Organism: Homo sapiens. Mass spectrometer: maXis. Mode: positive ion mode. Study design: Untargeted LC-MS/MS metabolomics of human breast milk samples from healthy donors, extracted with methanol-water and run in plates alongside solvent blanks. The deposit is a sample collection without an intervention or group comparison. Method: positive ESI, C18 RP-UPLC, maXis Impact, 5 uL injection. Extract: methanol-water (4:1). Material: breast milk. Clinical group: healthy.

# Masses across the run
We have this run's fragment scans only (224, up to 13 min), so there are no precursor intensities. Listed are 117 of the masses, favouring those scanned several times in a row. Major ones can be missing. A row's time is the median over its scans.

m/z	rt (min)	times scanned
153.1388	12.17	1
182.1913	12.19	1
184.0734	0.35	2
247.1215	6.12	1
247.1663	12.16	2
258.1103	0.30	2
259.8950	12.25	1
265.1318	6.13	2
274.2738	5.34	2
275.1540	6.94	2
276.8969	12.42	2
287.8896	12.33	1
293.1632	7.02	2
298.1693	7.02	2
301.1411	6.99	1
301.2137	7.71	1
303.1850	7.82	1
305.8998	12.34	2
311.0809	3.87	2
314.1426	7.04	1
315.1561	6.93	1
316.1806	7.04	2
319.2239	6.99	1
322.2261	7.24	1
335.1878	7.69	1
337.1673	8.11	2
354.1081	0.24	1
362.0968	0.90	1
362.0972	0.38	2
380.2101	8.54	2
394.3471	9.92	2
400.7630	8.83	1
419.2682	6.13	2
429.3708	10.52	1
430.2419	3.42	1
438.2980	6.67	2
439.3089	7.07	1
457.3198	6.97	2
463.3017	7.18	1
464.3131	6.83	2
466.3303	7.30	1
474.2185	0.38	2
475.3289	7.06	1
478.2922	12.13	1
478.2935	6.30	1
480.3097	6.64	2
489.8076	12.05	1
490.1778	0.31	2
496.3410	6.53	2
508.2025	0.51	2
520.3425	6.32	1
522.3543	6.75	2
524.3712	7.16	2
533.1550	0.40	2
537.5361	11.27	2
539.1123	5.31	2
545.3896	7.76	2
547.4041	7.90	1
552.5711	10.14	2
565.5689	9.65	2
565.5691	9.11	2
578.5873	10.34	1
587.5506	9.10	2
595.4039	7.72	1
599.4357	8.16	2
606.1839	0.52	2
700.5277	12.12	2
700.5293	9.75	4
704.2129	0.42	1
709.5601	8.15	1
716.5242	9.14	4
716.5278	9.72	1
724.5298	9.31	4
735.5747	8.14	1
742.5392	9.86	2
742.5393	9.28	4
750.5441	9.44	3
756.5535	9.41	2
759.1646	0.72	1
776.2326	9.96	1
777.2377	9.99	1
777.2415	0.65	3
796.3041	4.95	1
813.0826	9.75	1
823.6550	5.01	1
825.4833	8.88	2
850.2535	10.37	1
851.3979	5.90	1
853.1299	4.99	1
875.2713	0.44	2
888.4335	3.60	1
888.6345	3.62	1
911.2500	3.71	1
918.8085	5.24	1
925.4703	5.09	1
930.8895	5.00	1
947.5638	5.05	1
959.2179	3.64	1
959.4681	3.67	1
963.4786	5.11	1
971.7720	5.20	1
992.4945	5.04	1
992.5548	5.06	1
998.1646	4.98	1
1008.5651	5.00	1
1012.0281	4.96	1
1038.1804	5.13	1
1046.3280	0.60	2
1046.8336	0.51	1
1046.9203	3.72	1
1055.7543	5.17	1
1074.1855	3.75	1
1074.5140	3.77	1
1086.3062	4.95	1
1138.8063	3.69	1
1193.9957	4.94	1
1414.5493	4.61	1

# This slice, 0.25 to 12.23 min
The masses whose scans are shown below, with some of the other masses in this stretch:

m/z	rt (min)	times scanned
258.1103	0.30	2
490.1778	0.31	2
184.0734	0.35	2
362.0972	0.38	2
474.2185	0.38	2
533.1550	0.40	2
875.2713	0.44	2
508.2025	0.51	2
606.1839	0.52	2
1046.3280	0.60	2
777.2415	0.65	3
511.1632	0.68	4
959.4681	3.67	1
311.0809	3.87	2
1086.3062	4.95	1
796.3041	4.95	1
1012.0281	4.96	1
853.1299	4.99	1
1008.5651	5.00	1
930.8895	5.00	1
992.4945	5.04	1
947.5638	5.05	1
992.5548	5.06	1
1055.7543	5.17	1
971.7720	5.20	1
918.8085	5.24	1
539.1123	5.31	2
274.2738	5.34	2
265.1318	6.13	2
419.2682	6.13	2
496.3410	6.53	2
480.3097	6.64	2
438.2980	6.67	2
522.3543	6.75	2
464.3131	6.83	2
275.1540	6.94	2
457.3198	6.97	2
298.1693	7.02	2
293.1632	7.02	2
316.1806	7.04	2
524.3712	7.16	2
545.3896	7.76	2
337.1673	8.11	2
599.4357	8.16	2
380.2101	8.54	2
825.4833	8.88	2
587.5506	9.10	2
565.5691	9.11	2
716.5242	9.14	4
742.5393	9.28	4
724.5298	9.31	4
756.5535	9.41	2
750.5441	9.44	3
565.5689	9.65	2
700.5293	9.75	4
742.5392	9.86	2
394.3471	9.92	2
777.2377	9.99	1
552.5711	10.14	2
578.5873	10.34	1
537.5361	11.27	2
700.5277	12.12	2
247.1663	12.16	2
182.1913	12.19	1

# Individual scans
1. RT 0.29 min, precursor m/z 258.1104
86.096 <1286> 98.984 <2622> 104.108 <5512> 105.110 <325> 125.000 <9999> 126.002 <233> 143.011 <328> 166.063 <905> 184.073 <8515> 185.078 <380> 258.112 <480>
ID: Level 2: Glycero-3-phosphocholine | C8H20NO6P | [M+H]+ | C(COP(=O)([O-])OCC(O)CO)[N+](C)(C)C.
Peak assignments: 258.112 = C8H21NO6P+ precursor; 184.073 = C5H15NO4P+ phosphocholine head group; 166.063 = C5H13NO3P+ (piece *P(=O)([O-])OCC[N+](C)(C)C); 125.000 = C2H6O4P+ (loss of C6H15NO2); 104.108 = C5H14NO+ choline; 98.984 = H4O4P+ (loss of C8H17NO2); 86.096 = C5H12N+ (loss of C3H9O6P)

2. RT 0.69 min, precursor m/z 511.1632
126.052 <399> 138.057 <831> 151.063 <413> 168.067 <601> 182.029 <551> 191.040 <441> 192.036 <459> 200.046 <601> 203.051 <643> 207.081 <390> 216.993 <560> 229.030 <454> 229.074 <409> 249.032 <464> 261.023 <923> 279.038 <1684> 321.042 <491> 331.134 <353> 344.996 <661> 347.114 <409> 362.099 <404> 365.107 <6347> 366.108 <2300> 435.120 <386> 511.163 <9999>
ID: Likely formula C18H32O15 ([M+Na]+, ion C18H32NaO15+). Confidence 0.91.
Ranked candidates for C18H32O15 [M+Na]+: Glycan 3-Fucosyllactose, CC1OC(OC2C(O)C(O)OC(CO)C2OC2OC(CO)C(O)C(O)C2O)C(O)C(O)C1O (0.10); something else (0.90)
Peak assignments: 511.163 = C18H32NaO15+ precursor; 321.042 = C9H14NaO11+ (loss of C9H18O4); 261.023 = C7H10NaO9+; 207.081 = C15H11O+

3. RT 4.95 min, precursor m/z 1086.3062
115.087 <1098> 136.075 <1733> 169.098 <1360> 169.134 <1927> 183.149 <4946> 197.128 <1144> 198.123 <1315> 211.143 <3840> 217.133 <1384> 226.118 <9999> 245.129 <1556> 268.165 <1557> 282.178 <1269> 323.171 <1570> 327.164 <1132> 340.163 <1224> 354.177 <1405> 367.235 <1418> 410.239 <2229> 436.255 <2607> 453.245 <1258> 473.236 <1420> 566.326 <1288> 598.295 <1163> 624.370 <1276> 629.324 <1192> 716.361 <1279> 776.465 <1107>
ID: By mass alone: 115.087 C5H11N2O+.

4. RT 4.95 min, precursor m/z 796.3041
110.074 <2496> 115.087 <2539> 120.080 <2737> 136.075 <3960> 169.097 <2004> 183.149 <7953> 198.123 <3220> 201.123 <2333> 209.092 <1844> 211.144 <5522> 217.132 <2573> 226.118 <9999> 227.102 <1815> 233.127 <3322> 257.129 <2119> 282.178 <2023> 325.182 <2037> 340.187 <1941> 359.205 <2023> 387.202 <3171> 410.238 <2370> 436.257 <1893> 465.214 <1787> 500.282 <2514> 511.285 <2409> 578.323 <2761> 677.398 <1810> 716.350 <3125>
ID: Precursor loses SO3 to 716.350. By mass alone: 120.080 C8H10N+, 115.087 C5H11N2O+. Possible markers: 120.080 (phenylalanine immonium).

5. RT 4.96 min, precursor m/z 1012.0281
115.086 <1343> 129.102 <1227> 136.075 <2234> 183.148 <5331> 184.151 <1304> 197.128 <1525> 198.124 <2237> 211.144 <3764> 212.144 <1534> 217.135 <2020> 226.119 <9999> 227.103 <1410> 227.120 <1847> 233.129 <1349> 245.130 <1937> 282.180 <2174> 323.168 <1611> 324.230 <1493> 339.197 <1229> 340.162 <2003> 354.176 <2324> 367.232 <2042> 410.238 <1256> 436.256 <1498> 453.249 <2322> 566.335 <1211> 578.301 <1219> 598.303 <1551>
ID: By mass alone: 115.086 C5H11N2O+.

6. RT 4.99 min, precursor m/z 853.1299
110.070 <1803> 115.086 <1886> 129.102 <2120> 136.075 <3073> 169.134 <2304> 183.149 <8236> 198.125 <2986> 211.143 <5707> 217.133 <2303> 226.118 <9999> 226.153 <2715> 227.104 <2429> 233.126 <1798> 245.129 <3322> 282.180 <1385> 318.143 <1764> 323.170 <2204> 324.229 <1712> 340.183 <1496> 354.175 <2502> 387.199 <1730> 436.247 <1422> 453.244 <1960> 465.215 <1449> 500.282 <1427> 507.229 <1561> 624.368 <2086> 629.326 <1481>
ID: By mass alone: 169.134 C9H17N2O+.

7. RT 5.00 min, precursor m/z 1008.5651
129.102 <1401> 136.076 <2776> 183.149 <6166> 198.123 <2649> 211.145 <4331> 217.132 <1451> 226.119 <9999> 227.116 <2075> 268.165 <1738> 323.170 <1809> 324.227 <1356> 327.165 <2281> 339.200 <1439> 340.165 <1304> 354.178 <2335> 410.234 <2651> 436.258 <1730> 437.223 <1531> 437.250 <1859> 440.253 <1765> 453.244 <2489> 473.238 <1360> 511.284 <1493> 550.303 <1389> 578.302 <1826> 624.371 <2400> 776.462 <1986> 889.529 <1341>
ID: By mass alone: 136.076 C8H10NO+. Possible markers: 136.076 (tyrosine immonium).

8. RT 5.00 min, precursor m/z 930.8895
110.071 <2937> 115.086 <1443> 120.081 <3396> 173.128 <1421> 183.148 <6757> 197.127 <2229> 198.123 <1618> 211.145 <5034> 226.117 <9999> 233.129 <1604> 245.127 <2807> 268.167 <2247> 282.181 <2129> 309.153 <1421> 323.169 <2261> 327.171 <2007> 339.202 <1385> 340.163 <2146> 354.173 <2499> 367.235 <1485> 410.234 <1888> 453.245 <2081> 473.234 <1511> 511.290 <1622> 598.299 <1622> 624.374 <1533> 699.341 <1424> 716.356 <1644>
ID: By mass alone: 120.081 C8H10N+, 115.086 C5H11N2O+, 110.071 C5H8N3+. Possible markers: 120.081 (phenylalanine immonium), 110.071 (histidine immonium).

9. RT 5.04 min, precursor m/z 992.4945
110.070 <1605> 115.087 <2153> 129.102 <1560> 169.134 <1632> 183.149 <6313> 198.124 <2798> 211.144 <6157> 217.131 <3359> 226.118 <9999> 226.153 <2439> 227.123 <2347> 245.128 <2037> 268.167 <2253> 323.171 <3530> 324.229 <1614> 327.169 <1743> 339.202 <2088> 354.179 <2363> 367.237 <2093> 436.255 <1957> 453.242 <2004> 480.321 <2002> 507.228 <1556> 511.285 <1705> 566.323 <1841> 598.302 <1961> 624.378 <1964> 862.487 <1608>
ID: By mass alone: 169.134 C9H17N2O+, 115.087 C5H11N2O+.

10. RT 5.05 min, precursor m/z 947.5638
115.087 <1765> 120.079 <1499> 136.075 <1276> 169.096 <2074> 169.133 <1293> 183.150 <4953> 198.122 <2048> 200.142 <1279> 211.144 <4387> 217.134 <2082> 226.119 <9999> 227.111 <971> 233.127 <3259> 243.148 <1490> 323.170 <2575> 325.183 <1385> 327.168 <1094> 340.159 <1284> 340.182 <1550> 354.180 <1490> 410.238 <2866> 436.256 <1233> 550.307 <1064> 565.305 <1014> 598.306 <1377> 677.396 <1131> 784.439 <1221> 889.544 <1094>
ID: By mass alone: 115.087 C5H11N2O+.

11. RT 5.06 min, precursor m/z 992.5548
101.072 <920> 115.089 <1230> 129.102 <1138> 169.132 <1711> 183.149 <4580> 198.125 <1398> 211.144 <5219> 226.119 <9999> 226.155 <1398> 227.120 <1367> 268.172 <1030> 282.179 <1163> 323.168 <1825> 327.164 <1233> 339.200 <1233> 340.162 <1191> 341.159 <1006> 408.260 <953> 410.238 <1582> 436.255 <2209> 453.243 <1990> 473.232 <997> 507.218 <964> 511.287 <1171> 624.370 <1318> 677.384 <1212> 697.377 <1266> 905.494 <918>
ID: By mass alone: 101.072 C4H9N2O+.

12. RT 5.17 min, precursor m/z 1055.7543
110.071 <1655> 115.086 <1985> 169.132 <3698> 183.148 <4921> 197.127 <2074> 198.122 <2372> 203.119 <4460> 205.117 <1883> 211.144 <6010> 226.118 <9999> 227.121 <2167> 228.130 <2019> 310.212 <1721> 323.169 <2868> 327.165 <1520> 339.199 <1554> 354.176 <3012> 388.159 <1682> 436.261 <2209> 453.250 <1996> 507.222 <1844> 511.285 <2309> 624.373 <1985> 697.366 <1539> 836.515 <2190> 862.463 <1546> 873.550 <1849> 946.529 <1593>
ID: By mass alone: 115.086 C5H11N2O+, 110.071 C5H8N3+. Possible markers: 110.071 (histidine immonium).

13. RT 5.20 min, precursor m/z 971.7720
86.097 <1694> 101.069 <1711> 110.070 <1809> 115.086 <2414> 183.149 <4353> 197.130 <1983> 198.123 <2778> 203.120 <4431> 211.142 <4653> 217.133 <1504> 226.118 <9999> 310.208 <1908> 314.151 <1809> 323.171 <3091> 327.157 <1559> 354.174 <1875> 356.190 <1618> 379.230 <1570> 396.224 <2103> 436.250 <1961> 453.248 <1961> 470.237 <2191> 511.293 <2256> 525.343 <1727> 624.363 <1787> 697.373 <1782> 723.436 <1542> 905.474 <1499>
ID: By mass alone: 115.086 C5H11N2O+, 86.097 C5H12N+. Possible markers: 86.097 (leucine or isoleucine immonium).

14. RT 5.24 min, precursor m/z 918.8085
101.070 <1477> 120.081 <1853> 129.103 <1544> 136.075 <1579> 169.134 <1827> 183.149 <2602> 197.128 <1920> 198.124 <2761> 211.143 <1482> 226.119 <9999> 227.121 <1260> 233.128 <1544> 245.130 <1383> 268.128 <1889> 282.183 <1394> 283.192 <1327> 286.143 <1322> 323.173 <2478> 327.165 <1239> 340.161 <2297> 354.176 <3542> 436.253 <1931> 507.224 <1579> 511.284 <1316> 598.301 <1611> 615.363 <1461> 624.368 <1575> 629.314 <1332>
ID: By mass alone: 129.103 C6H13N2O+, 120.081 C8H10N+, 101.070 C4H9N2O+. Possible markers: 120.081 (phenylalanine immonium).

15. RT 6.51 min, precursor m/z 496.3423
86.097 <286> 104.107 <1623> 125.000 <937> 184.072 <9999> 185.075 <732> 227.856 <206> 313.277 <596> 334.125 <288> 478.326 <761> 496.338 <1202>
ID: [M+H]+ of LPC 16:0, C24H50NO7P (rule-based lipid annotation).
Peak assignments: 496.338 = C24H51NO7P+ precursor; 184.072 = C5H15NO4P+; 125.000 = C2H6O4P+; 104.107 = C5H14NO+

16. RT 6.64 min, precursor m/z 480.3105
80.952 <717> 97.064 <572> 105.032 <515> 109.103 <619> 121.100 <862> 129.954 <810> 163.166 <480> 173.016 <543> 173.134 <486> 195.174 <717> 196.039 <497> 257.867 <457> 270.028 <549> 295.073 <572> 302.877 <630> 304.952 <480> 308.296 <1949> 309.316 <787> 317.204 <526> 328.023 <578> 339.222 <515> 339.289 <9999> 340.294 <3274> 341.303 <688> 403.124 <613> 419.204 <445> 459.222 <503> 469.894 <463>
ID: LPE 18:1, C23H46NO7P, [M+H]+; lysophosphatidylethanolamine by its class-specific fragments.
Peak assignments: 339.289 = C21H39O3+ (loss of C2H8NO4P); 309.316 = C21H41O+ (loss of C2H6NO6P); 308.296 = C20H38NO+ (loss of C3H9O6P); 195.174 = C13H23O+; 97.064 = C6H9O+

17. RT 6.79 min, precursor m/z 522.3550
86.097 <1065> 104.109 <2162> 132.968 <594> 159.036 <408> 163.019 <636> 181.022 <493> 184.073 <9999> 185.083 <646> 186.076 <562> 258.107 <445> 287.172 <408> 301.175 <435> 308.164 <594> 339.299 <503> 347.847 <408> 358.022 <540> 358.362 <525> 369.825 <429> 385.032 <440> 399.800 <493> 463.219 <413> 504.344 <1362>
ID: Ion formula C26H53NO7P+; adduct and structure open. Confidence 1.00.
Peak assignments: 504.344 = C26H51NO6P+ (loss of H2O); 184.073 = C5H15NO4P+; 132.968 = C3H2O4P+; 86.097 = C5H12N+

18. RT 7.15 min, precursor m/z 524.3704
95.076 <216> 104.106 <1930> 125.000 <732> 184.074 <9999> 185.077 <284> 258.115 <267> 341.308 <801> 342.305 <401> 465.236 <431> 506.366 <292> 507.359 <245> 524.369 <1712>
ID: [M+H]+ of LPC 18:0, C26H54NO7P (rule-based lipid annotation).
Peak assignments: 524.369 = C26H55NO7P+ precursor; 184.074 = C5H15NO4P+; 125.000 = C2H6O4P+; 104.106 = C5H14NO+

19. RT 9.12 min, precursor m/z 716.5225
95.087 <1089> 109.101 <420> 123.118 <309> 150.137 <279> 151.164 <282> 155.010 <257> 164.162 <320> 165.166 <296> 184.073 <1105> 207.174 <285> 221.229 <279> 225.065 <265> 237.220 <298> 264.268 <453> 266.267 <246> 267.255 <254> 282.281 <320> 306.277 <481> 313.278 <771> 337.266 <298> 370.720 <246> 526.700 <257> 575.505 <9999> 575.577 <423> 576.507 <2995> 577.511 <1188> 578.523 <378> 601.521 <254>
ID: Ion formula C39H75NO8P+; adduct and structure open. Confidence 1.00.
Peak assignments: 575.505 = C37H67O4+ (loss of C2H8NO4P); 264.268 = C18H34N+; 184.073 = C5H15NO4P+; 109.101 = C8H13+

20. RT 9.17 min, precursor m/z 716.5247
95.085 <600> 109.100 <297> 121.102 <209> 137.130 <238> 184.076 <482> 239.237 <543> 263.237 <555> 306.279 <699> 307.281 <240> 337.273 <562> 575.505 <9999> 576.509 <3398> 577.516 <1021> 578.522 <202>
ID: PE 34:2, C39H74NO8P, [M+H]+; phosphatidylethanolamine by its class-specific fragments.
Peak assignments: 575.505 = C37H67O4+ (loss of C2H8NO4P); 337.273 = C21H37O3+; 306.279 = C20H36NO+; 263.237 = C18H31O+; 239.237 = C16H31O+; 184.076 = C12H10NO+; 95.085 = C7H11+

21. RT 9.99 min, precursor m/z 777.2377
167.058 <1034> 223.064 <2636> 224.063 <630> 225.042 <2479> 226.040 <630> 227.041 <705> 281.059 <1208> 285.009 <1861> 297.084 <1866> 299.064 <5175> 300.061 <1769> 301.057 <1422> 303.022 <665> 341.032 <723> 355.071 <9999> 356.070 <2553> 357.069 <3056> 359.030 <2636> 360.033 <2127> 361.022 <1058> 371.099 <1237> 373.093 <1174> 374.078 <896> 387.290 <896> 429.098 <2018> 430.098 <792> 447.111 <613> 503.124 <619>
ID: Likely siloxane background ion. Confidence 0.95.

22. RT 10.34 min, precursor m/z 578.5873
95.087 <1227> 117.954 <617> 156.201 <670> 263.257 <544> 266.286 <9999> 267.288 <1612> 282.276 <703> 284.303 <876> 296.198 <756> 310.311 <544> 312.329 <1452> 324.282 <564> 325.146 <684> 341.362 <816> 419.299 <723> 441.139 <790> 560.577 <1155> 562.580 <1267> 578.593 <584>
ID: Likely formula C38H77NO3 ([M+H-H2O]+, ion C38H76NO2+). Confidence 0.74.
Peak assignments: 578.593 = C38H76NO2+ precursor; 560.577 = C38H74NO+ (loss of H2O); 310.311 = C20H40NO+; 266.286 = C18H36N+

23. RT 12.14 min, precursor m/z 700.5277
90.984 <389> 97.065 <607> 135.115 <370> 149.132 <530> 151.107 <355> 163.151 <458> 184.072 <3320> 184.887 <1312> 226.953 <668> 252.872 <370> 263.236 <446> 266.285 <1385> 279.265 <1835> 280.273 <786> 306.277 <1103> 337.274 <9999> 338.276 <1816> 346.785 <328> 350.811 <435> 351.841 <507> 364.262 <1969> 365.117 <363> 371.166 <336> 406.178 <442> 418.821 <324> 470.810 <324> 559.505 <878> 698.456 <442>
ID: Ion formula C39H75NO7P+; adduct and structure open. This scan alone may not settle the call. Confidence 0.95.
Peak assignments: 364.262 = C18H39NO4P+; 337.274 = C21H37O3+; 266.285 = C18H36N+; 149.132 = C11H17+; 97.065 = C6H9O+

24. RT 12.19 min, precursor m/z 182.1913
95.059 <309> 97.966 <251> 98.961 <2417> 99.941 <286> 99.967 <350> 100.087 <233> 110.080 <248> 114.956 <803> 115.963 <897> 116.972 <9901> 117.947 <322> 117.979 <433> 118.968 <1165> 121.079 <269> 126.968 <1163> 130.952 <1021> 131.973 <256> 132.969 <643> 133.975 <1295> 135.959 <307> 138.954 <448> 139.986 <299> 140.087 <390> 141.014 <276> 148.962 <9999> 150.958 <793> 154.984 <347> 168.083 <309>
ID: Likely inorganic or metal-containing ion. Confidence 0.80.

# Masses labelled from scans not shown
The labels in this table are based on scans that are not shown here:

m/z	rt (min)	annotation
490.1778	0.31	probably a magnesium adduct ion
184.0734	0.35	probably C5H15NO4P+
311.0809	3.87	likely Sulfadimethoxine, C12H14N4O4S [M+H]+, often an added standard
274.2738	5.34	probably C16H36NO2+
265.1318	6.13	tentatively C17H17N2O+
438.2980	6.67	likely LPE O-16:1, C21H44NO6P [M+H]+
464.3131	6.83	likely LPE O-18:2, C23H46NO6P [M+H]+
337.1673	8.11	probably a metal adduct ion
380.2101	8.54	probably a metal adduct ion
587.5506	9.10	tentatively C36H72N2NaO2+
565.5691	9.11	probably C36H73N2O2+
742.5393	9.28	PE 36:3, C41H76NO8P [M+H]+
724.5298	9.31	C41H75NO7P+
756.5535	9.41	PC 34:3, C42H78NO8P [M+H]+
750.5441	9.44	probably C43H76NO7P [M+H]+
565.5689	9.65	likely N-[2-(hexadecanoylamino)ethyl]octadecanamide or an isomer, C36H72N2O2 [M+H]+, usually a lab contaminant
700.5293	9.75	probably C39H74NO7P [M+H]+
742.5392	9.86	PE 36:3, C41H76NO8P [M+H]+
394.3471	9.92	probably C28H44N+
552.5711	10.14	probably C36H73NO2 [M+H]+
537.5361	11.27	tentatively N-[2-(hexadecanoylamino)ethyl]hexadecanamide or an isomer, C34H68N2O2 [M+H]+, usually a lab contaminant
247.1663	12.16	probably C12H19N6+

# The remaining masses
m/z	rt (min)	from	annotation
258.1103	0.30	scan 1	putatively Glycero-3-phosphocholine, C8H20NO6P [M+H]+
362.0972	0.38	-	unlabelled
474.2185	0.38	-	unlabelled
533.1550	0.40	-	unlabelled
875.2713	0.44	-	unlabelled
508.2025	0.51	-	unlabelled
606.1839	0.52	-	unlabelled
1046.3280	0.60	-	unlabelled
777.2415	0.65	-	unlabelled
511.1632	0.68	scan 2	probably C18H32O15 [M+Na]+
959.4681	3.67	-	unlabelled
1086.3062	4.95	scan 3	unlabelled
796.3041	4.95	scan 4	unlabelled
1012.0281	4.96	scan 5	unlabelled
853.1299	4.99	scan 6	unlabelled
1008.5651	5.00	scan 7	unlabelled
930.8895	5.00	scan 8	unlabelled
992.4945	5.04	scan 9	unlabelled
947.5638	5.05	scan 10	unlabelled
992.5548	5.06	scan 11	unlabelled
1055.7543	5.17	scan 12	unlabelled
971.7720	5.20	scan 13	unlabelled
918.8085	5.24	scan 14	unlabelled
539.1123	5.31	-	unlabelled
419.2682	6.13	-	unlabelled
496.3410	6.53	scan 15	LPC 16:0, C24H50NO7P [M+H]+
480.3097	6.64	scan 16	LPE 18:1, C23H46NO7P [M+H]+
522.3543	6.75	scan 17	C26H53NO7P+
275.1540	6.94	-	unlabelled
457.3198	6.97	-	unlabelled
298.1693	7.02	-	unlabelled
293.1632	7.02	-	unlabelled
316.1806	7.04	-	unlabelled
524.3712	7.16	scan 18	LPC 18:0, C26H54NO7P [M+H]+
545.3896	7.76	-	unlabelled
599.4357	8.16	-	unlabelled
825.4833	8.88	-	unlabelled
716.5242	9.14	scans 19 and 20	PE 34:2, C39H74NO8P [M+H]+
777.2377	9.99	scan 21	probably a siloxane background ion
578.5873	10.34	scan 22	probably C38H77NO3 [M+H-H2O]+
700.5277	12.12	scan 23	probably C39H75NO7P+
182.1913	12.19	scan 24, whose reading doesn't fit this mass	unlabelled